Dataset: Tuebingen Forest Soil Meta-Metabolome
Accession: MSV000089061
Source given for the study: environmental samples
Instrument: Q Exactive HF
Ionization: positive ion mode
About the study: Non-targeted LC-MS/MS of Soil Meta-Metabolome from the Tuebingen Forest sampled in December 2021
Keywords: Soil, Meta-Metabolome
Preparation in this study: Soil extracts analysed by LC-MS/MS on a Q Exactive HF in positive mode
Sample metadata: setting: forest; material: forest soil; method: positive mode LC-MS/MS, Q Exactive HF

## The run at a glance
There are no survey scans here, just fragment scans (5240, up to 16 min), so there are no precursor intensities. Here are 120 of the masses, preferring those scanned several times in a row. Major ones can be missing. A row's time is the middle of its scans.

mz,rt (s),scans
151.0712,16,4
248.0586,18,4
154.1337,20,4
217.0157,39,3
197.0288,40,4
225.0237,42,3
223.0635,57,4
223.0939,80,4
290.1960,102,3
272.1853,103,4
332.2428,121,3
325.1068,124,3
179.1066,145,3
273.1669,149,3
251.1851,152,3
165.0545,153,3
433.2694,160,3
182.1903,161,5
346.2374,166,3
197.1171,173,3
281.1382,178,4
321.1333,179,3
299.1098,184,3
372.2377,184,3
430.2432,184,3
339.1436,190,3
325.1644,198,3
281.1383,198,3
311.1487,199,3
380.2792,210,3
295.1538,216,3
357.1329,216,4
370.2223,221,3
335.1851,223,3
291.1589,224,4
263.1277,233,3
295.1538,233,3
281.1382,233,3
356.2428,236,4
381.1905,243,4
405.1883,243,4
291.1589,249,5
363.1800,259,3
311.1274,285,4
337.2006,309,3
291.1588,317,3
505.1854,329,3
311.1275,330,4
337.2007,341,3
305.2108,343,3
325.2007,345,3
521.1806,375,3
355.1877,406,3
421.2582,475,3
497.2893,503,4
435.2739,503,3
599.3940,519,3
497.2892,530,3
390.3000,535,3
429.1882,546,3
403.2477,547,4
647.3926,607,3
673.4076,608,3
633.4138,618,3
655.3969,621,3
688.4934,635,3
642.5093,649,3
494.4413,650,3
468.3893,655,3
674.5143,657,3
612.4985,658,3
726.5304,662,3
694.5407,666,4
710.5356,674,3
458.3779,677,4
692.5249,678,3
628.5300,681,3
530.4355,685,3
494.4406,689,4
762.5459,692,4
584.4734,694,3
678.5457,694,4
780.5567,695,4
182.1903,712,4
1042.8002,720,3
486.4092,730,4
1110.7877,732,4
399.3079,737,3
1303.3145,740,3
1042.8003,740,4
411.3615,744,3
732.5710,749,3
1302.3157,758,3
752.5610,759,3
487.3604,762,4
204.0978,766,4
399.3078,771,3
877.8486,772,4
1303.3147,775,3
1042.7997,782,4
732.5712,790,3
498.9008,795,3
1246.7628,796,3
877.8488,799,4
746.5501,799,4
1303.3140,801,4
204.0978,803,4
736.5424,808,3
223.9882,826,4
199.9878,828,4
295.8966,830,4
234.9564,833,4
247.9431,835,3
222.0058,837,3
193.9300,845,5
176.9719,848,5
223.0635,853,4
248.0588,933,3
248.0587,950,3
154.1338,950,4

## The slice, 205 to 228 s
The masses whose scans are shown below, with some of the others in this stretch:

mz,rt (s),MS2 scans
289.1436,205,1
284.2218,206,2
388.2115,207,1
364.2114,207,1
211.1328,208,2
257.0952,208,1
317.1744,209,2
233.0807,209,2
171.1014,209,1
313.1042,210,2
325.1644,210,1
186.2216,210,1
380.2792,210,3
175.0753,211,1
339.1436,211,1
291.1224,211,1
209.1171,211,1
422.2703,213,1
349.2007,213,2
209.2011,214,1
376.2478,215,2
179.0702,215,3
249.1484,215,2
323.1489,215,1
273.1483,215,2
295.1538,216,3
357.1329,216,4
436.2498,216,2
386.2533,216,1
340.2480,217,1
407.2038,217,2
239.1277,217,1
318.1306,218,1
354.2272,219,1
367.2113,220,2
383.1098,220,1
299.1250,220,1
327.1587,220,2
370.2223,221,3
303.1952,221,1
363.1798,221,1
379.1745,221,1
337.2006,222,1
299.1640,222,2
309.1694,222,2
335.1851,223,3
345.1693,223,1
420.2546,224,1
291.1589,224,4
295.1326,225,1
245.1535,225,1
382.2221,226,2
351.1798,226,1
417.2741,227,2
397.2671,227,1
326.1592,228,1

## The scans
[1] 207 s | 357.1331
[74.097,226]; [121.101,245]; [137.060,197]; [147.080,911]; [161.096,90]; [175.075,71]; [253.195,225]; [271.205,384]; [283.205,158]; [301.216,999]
Tentative composition C20H21O6+. Some main peaks are unassigned, so the spectrum may be mixed.

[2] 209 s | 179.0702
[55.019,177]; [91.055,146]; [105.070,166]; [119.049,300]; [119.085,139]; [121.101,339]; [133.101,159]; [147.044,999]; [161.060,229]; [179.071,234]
[M+H]+ of C10H10O3; probably Coniferyl aldehyde, COc1cc(C=CC=O)ccc1O or a near isomer. Confidence 0.80.
Structure candidates for C10H10O3 [M+H]+, most likely first:
  Coniferyl aldehyde, COc1cc(C=CC=O)ccc1O (0.44)
  Methyl 4-hydroxycinnamate, COC(=O)C=Cc1ccc(O)cc1 (0.20)
  3-(3-hydroxy-4-methoxyphenyl)prop-2-enal, COc1ccc(C=CC=O)cc1O (0.03)
  none of these (0.33)
Annotated peaks:
  55.019: C3H3O+
  91.055: C7H7+
  105.070: C8H9+
  119.049: C8H7O+
  147.044: C9H7O2+
  161.060: C10H9O2+
  179.071: C10H11O3+ precursor

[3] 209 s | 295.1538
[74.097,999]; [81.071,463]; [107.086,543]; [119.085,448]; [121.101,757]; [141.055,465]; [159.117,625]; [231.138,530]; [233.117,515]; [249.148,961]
Ion C16H23O5+, likely [M+H]+ of C16H22O5; structure open. Confidence 0.89.
Structure candidates for C16H22O5 [M+H]+, most likely first:
  Oidiolactone e, CC1(C(=O)O)CCCC2(C)C3CC(=O)OCC3(O)C=CC12 (0.10)
  none of these (0.90)
Annotated peaks:
  81.071: C6H9+
  107.086: C8H11+
  119.085: C9H11+
  141.055: C7H9O3+
  231.138: C15H19O2+
  233.117: C14H17O3+
  249.148: C15H21O3+

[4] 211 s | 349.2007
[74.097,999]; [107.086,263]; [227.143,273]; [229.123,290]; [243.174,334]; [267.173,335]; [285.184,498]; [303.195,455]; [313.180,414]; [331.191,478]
Ion C20H29O5+, likely [M+H]+ of C20H28O5; structure open. Confidence 0.92.
Annotated peaks:
  107.086: C8H11+
  227.143: C16H19O+
  229.123: C15H17O2+
  285.184: C19H25O2+
  303.195: C19H27O3+
  313.180: C20H25O3+
  331.191: C20H27O4+

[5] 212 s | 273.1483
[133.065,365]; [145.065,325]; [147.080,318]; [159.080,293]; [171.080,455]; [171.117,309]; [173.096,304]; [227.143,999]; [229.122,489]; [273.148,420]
Ion formula C17H21O3+; adduct and structure open. Confidence 1.00.
Annotated peaks:
  133.065: C9H9O+
  145.065: C10H9O+
  159.080: C11H11O+
  171.080: C12H11O+
  173.096: C12H13O+
  227.143: C16H19O+
  229.122: C15H17O2+
  273.148: C17H21O3+ precursor

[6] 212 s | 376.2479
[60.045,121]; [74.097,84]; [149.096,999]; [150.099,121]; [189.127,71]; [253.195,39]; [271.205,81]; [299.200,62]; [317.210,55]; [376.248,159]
Ion formula C22H34NO4+; adduct and structure open. Confidence 0.99. Likely class: Prenol lipids.
Annotated peaks:
  60.045: C2H6NO+
  74.097: C4H12N+
  189.127: C13H17O+
  271.205: C19H27O+
  376.248: C22H34NO4+ precursor

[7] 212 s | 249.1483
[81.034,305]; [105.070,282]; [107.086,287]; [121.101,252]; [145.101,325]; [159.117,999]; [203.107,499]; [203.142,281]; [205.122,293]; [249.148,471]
Ion formula C15H21O3+; adduct and structure open. Confidence 1.00.
Annotated peaks:
  81.034: C5H5O+
  105.070: C8H9+
  107.086: C8H11+
  203.107: C13H15O2+
  205.122: C13H17O2+
  249.148: C15H21O3+ precursor

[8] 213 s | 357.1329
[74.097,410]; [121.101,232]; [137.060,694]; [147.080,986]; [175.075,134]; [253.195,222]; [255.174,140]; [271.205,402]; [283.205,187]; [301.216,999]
Tentative composition C20H21O6+. Some main peaks are unassigned, so the spectrum may be mixed.

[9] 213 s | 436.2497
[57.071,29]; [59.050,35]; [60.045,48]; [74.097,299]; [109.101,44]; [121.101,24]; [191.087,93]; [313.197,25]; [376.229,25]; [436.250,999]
Low-mass fragments fit 109.101 C8H13+, 74.097 C4H12N+. Formula: undetermined. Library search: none.

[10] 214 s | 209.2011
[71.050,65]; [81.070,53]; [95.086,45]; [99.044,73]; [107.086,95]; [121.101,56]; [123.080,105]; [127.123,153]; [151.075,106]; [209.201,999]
Tentative composition C13H25N2+. The call may need more than this one scan.

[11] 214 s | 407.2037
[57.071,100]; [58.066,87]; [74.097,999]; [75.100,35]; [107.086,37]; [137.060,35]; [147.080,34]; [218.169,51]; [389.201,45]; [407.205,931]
Tentative composition C20H32NaO7+. A better scan would help confirm this. Some main peaks are unassigned, so the spectrum may be mixed.

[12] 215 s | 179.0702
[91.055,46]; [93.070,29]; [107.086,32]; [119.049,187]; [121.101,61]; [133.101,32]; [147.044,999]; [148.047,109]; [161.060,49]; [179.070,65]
[M+H]+ of C10H10O3; probably Methyl 4-hydroxycinnamate, COC(=O)C=Cc1ccc(O)cc1 or a near isomer. Confidence 0.72. Likely class: Cinnamic acids and derivatives.
Structure candidates for C10H10O3 [M+H]+, most likely first:
  Methyl 4-hydroxycinnamate, COC(=O)C=Cc1ccc(O)cc1 (0.32)
  methyl (2E)-3-(3-hydroxyphenyl)acrylate, COC(=O)C=Cc1cccc(O)c1 (0.04)
  none of these (0.64)
Annotated peaks:
  91.055: C7H7+
  119.049: C8H7O+
  147.044: C9H7O2+
  161.060: C10H9O2+
  179.070: C10H11O3+ precursor

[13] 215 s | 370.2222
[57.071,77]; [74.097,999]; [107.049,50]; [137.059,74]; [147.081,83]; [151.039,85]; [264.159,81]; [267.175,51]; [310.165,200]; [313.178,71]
Tentative composition C19H32NO6+. Confidence 0.65.
Annotated peaks:
  57.071: C4H9+
  107.049: C7H7O+
  137.059: C8H9O2+
  151.039: C8H7O3+
  310.165: C16H24NO5+

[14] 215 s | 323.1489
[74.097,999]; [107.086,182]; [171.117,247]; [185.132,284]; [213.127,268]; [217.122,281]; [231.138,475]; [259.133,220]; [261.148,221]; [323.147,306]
Ion C17H23O6+, likely [M+H]+ of C17H22O6; structure open. Confidence 0.86.
Structure candidates for C17H22O6 [M+H]+, most likely first:
  CC(C)(C)C12CC3OC(=O)C4(CCCC34C13COC(=O)C3O)O2 (0.07)
  CC1CCC23C4C(=O)OC2(OC2OC(=O)C4C2(C)C3(C)C)C1O (0.03)
  none of these (0.90)
Annotated peaks:
  107.086: C8H11+
  185.132: C14H17+
  213.127: C15H17O+
  217.122: C14H17O2+
  231.138: C15H19O2+
  259.133: C16H19O3+
  261.148: C16H21O3+
  323.147: C17H23O6+ precursor

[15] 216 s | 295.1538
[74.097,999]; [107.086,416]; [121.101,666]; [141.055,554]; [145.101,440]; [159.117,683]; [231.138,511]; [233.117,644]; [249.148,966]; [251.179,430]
Ion C16H23O5+, likely [M+H]+ of C16H22O5; structure open. Confidence 0.90.
Structure candidates for C16H22O5 [M+H]+, most likely first:
  Oidiolactone e, CC1(C(=O)O)CCCC2(C)C3CC(=O)OCC3(O)C=CC12 (0.10)
  none of these (0.90)
Annotated peaks:
  107.086: C8H11+
  141.055: C7H9O3+
  231.138: C15H19O2+
  233.117: C14H17O3+
  249.148: C15H21O3+

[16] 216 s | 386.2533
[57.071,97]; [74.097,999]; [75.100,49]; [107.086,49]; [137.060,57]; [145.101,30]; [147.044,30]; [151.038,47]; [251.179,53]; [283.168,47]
Ion formula C20H36NO6+; adduct and structure open. Confidence 0.92.
Annotated peaks:
  57.071: C4H9+
  107.086: C8H11+
  137.060: C8H9O2+
  151.038: C8H7O3+
  251.179: C19H23+

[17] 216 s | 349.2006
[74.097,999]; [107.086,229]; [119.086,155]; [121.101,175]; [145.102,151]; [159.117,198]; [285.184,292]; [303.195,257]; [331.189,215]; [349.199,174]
Ion C20H29O5+, likely [M+H]+ of C20H28O5; structure open. Confidence 0.94.
Annotated peaks:
  107.086: C8H11+
  119.086: C9H11+
  303.195: C19H27O3+
  349.199: C20H29O5+ precursor

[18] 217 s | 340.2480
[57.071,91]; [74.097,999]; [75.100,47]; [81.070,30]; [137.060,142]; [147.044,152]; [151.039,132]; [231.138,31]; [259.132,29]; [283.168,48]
Ion formula C19H34NO4+; adduct and structure open. Confidence 1.00.
Annotated peaks:
  57.071: C4H9+
  137.060: C8H9O2+
  147.044: C9H7O2+
  151.039: C8H7O3+

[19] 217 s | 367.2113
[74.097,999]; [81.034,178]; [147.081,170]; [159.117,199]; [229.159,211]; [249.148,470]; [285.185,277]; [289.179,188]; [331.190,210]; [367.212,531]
Ion C20H31O6+, likely [M+H]+ of C20H30O6; structure open. Confidence 0.85.
Annotated peaks:
  81.034: C5H5O+
  229.159: C16H21O+
  249.148: C15H21O3+
  285.185: C19H25O2+
  331.190: C20H27O4+
  367.212: C20H31O6+ precursor

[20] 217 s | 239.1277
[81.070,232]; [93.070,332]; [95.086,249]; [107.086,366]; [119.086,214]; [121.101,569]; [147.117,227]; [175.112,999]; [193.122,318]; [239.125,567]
Precursor loses CH2O2 to 193.122, CH2O2 + H2O to 175.112, C5H8O4 to 107.086, C6H10O4 to 93.070. Low-mass fragments fit 119.086 C9H11+, 107.086 C8H11+, 95.086 C7H11+, 93.070 C7H9+, 81.070 C6H9+. Formula: undetermined. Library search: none.

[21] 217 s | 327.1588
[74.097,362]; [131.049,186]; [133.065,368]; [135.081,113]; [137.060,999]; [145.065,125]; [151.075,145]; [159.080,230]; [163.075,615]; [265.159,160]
Ion formula C20H23O4+; adduct and structure open. Confidence 1.00.
Annotated peaks:
  131.049: C9H7O+
  133.065: C9H9O+
  135.081: C9H11O+
  137.060: C8H9O2+
  145.065: C10H9O+
  151.075: C9H11O2+
  159.080: C11H11O+
  163.075: C10H11O2+
  265.159: C19H21O+

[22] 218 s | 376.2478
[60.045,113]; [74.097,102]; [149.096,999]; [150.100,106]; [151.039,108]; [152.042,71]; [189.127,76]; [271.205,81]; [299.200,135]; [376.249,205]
Ion formula C22H34NO4+; adduct and structure open. Confidence 0.99. Likely class: Prenol lipids.
Annotated peaks:
  60.045: C2H6NO+
  74.097: C4H12N+
  151.039: C8H7O3+
  189.127: C13H17O+
  299.200: C20H27O2+
  376.249: C22H34NO4+ precursor

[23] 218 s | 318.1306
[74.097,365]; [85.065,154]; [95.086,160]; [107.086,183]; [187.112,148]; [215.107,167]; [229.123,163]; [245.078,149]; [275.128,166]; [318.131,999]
Low-mass fragments fit 107.086 C8H11+, 95.086 C7H11+, 85.065 C5H9O+, 74.097 C4H12N+. Ranked ion formulas (unconfirmed): C15H19F3NO3+ 0.17. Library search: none.

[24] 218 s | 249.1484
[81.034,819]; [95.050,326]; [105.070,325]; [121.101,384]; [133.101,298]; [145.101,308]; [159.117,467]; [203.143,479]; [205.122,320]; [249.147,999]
Ion formula C15H21O3+; adduct and structure open. Confidence 1.00.
Annotated peaks:
  81.034: C5H5O+
  95.050: C6H7O+
  105.070: C8H9+
  203.143: C14H19O+
  205.122: C13H17O2+
  249.147: C15H21O3+ precursor

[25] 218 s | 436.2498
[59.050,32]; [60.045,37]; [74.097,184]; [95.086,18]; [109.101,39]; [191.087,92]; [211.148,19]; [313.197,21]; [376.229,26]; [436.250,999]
Precursor loses C2H4O2 to 376.229. Low-mass fragments fit 109.101 C8H13+, 95.086 C7H11+, 74.097 C4H12N+. Formula: undetermined. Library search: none.

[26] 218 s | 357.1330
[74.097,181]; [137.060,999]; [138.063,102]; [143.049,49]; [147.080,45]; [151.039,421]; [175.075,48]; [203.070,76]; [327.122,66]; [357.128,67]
Ion C20H21O6+, likely [M+H]+ of C20H20O6; structure open. Confidence 0.71.
Structure candidates, most likely first:
  Pluviatilol, COc1cc(C2OCC3C(c4ccc5c(c4)OCO5)OCC23)ccc1O as [M+H]+ (0.24)
  6-hydroxypinoresinol, COc1cc(C2OCC3C2COC3(O)c2ccc(O)c(OC)c2)ccc1O as [M+H-H2O]+ (0.09)
  none of these (0.67)
Annotated peaks:
  137.060: C8H9O2+
  143.049: C10H7O+
  151.039: C8H7O3+
  175.075: C11H11O2+
  203.070: C12H11O3+
  327.122: C19H19O5+

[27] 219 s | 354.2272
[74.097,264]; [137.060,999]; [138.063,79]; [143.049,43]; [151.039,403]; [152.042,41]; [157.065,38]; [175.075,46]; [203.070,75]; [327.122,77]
Tentative composition C19H32NO5+. Confidence 0.79.
Annotated peaks:
  137.060: C8H9O2+
  143.049: C10H7O+
  151.039: C8H7O3+
  175.075: C11H11O2+

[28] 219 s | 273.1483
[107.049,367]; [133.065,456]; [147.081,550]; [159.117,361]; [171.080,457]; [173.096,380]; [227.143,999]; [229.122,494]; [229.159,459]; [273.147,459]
Ion formula C17H21O3+; adduct and structure open. Confidence 1.00.
Annotated peaks:
  107.049: C7H7O+
  133.065: C9H9O+
  171.080: C12H11O+
  173.096: C12H13O+
  227.143: C16H19O+
  229.122: C15H17O2+
  229.159: C16H21O+
  273.147: C17H21O3+ precursor

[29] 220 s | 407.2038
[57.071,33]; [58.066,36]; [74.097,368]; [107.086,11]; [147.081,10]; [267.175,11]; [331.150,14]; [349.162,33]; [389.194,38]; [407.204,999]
Tentative composition C20H32NaO7+. A better scan would help confirm this.

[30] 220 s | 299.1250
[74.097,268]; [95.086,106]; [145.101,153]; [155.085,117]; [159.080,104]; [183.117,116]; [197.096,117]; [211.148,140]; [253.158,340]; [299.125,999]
Ion formula C16H20NaO4+; adduct and structure open. Another ion of the same compound would help confirm this. Confidence 0.97.
Annotated peaks:
  95.086: C7H11+
  155.085: C12H11+
  159.080: C11H11O+
  183.117: C14H15+
  197.096: C14H13O+
  299.125: C16H20NaO4+ precursor

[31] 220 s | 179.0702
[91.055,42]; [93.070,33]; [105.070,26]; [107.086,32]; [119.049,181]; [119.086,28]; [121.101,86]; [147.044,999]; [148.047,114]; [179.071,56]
[M+H]+ of C10H10O3; probably Methyl 4-hydroxycinnamate, COC(=O)C=Cc1ccc(O)cc1 or a near isomer. Confidence 0.73.
Structure candidates for C10H10O3 [M+H]+, most likely first:
  Methyl 4-hydroxycinnamate, COC(=O)C=Cc1ccc(O)cc1 (0.32)
  methyl (2E)-3-(3-hydroxyphenyl)acrylate, COC(=O)C=Cc1cccc(O)c1 (0.04)
  none of these (0.64)
Annotated peaks:
  91.055: C7H7+
  119.049: C8H7O+
  147.044: C9H7O2+
  179.071: C10H11O3+ precursor

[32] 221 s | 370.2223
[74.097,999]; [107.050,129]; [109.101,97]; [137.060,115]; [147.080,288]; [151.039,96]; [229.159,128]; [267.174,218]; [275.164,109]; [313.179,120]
Tentative composition C19H32NO6+. Confidence 0.65.
Annotated peaks:
  107.050: C7H7O+
  109.101: C8H13+
  137.060: C8H9O2+
  151.039: C8H7O3+
  229.159: C16H21O+
  275.164: C17H23O3+

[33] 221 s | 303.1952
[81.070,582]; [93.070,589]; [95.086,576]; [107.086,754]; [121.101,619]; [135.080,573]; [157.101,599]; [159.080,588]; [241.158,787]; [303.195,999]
Ion formula C19H27O3+; adduct and structure open. Confidence 1.00.
Annotated peaks:
  81.070: C6H9+
  93.070: C7H9+
  95.086: C7H11+
  107.086: C8H11+
  135.080: C9H11O+
  159.080: C11H11O+
  241.158: C17H21O+
  303.195: C19H27O3+ precursor

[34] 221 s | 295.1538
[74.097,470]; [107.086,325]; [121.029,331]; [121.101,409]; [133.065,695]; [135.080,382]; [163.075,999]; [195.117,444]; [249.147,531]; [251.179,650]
Ion C16H23O5+, likely [M+H]+ of C16H22O5; structure open. Confidence 0.84.
Annotated peaks:
  107.086: C8H11+
  121.029: C7H5O2+
  133.065: C9H9O+
  135.080: C9H11O+
  163.075: C10H11O2+
  195.117: C15H15+

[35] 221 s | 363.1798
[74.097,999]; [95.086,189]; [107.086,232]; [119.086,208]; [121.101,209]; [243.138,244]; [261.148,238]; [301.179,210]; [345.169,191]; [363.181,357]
Ion formula C20H27O6+; adduct and structure open. Confidence 1.00.
Annotated peaks:
  95.086: C7H11+
  107.086: C8H11+
  119.086: C9H11+
  243.138: C16H19O2+
  261.148: C16H21O3+
  301.179: C19H25O3+
  345.169: C20H25O5+
  363.181: C20H27O6+ precursor

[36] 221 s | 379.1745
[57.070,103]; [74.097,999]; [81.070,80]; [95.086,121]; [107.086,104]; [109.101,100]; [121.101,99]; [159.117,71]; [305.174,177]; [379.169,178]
Ion C20H27O7+, likely [M+H]+ of C20H26O7; structure open. Some main peaks are unassigned, so the spectrum may be mixed.

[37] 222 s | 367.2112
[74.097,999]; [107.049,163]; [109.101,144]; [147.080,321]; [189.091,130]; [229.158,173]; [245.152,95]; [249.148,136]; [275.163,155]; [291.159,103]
Ion C20H31O6+, likely [M+H]+ of C20H30O6; structure open. Confidence 0.77.
Annotated peaks:
  107.049: C7H7O+
  109.101: C8H13+
  189.091: C12H13O2+
  229.158: C16H21O+
  249.148: C15H21O3+
  275.163: C17H23O3+
  291.159: C17H23O4+

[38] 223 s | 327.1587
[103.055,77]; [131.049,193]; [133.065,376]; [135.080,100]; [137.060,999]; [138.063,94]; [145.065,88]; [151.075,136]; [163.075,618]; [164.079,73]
Ion formula C20H23O4+; adduct and structure open. Confidence 1.00.
Annotated peaks:
  103.055: C8H7+
  131.049: C9H7O+
  133.065: C9H9O+
  135.080: C9H11O+
  137.060: C8H9O2+
  145.065: C10H9O+
  151.075: C9H11O2+
  163.075: C10H11O2+

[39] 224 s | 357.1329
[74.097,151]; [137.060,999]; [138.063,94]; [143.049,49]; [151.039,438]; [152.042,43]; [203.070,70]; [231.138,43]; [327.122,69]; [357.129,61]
Ion C20H21O6+, likely [M+H]+ of C20H20O6; structure open. Confidence 0.71.
Structure candidates, most likely first:
  Pluviatilol, COc1cc(C2OCC3C(c4ccc5c(c4)OCO5)OCC23)ccc1O as [M+H]+ (0.24)
  6-hydroxypinoresinol, COc1cc(C2OCC3C2COC3(O)c2ccc(O)c(OC)c2)ccc1O as [M+H-H2O]+ (0.09)
  none of these (0.67)
Annotated peaks:
  137.060: C8H9O2+
  143.049: C10H7O+
  151.039: C8H7O3+
  203.070: C12H11O3+
  327.122: C19H19O5+

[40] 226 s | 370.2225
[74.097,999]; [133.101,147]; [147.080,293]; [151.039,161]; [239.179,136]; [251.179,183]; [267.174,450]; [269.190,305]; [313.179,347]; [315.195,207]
Tentative composition C19H32NO6+. Another ion of the same compound would help confirm this. Confidence 0.78.
Annotated peaks:
  74.097: C4H12N+
  151.039: C8H7O3+
  239.179: C18H23+

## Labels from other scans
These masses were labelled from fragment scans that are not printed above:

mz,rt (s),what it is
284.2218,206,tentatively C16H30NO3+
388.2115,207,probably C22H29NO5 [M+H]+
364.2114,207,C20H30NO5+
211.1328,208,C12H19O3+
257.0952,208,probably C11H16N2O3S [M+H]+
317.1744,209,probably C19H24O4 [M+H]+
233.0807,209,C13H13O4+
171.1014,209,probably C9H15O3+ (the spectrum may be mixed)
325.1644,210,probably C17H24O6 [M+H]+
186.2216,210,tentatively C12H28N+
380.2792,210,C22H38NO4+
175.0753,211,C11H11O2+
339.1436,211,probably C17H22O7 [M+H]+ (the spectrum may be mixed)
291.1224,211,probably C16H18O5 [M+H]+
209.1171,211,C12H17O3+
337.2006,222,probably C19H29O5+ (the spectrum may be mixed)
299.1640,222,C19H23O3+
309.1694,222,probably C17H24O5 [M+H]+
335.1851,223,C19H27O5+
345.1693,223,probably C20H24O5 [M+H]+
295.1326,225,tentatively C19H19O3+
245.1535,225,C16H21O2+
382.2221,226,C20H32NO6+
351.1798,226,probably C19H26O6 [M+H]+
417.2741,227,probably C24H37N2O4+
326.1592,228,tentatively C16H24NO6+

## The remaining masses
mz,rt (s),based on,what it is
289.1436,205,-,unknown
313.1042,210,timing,probably [M+Na]+ of the molecule that gives 291.1224 (C16H18O5)
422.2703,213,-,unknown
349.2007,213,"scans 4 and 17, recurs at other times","probably C20H28O5 [M+H]+ (perhaps background, or a peak's tail)"
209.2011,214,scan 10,tentatively C13H25N2+
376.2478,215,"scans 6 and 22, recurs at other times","C22H34NO4+ (perhaps background, or a peak's tail)"
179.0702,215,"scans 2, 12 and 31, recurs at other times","likely Coniferyl aldehyde or an isomer, C10H10O3 [M+H]+ (perhaps background, or a peak's tail)"
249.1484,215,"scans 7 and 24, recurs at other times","C15H21O3+ (perhaps background, or a peak's tail)"
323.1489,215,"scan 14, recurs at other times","probably C17H22O6 [M+H]+ (perhaps background, or a peak's tail)"
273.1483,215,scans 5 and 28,C17H21O3+
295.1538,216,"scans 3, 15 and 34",probably C16H22O5 [M+H]+
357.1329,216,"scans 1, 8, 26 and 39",probably C20H20O6 [M+H]+
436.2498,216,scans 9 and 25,unknown
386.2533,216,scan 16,C20H36NO6+
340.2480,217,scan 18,C19H34NO4+
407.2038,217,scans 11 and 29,tentatively C20H32NaO7+ (the spectrum may be mixed)
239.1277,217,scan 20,unknown
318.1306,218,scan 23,unknown
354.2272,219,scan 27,tentatively C19H32NO5+
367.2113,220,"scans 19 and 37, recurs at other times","probably C20H30O6 [M+H]+ (perhaps background, or a peak's tail)"
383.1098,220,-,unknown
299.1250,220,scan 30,probably C16H20NaO4+
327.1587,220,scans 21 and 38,C20H23O4+
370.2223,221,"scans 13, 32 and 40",tentatively C19H32NO6+
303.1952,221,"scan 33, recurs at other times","C19H27O3+ (perhaps background, or a peak's tail)"
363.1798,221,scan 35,C20H27O6+
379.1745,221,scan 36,probably C20H26O7 [M+H]+ (the spectrum may be mixed)
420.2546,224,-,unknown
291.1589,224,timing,probably [M+H-H2O]+ of the molecule that gives 309.1694 (C17H24O5)
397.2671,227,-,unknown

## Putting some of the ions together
- At 211 s, 2 masses probably come from one molecule, C16H18O5: 291.1224 [M+H]+ and 313.1042 [M+Na]+.
- At 222 s, 2 masses probably come from one molecule, C17H24O5: 309.1694 [M+H]+ and 291.1589 [M+H-H2O]+.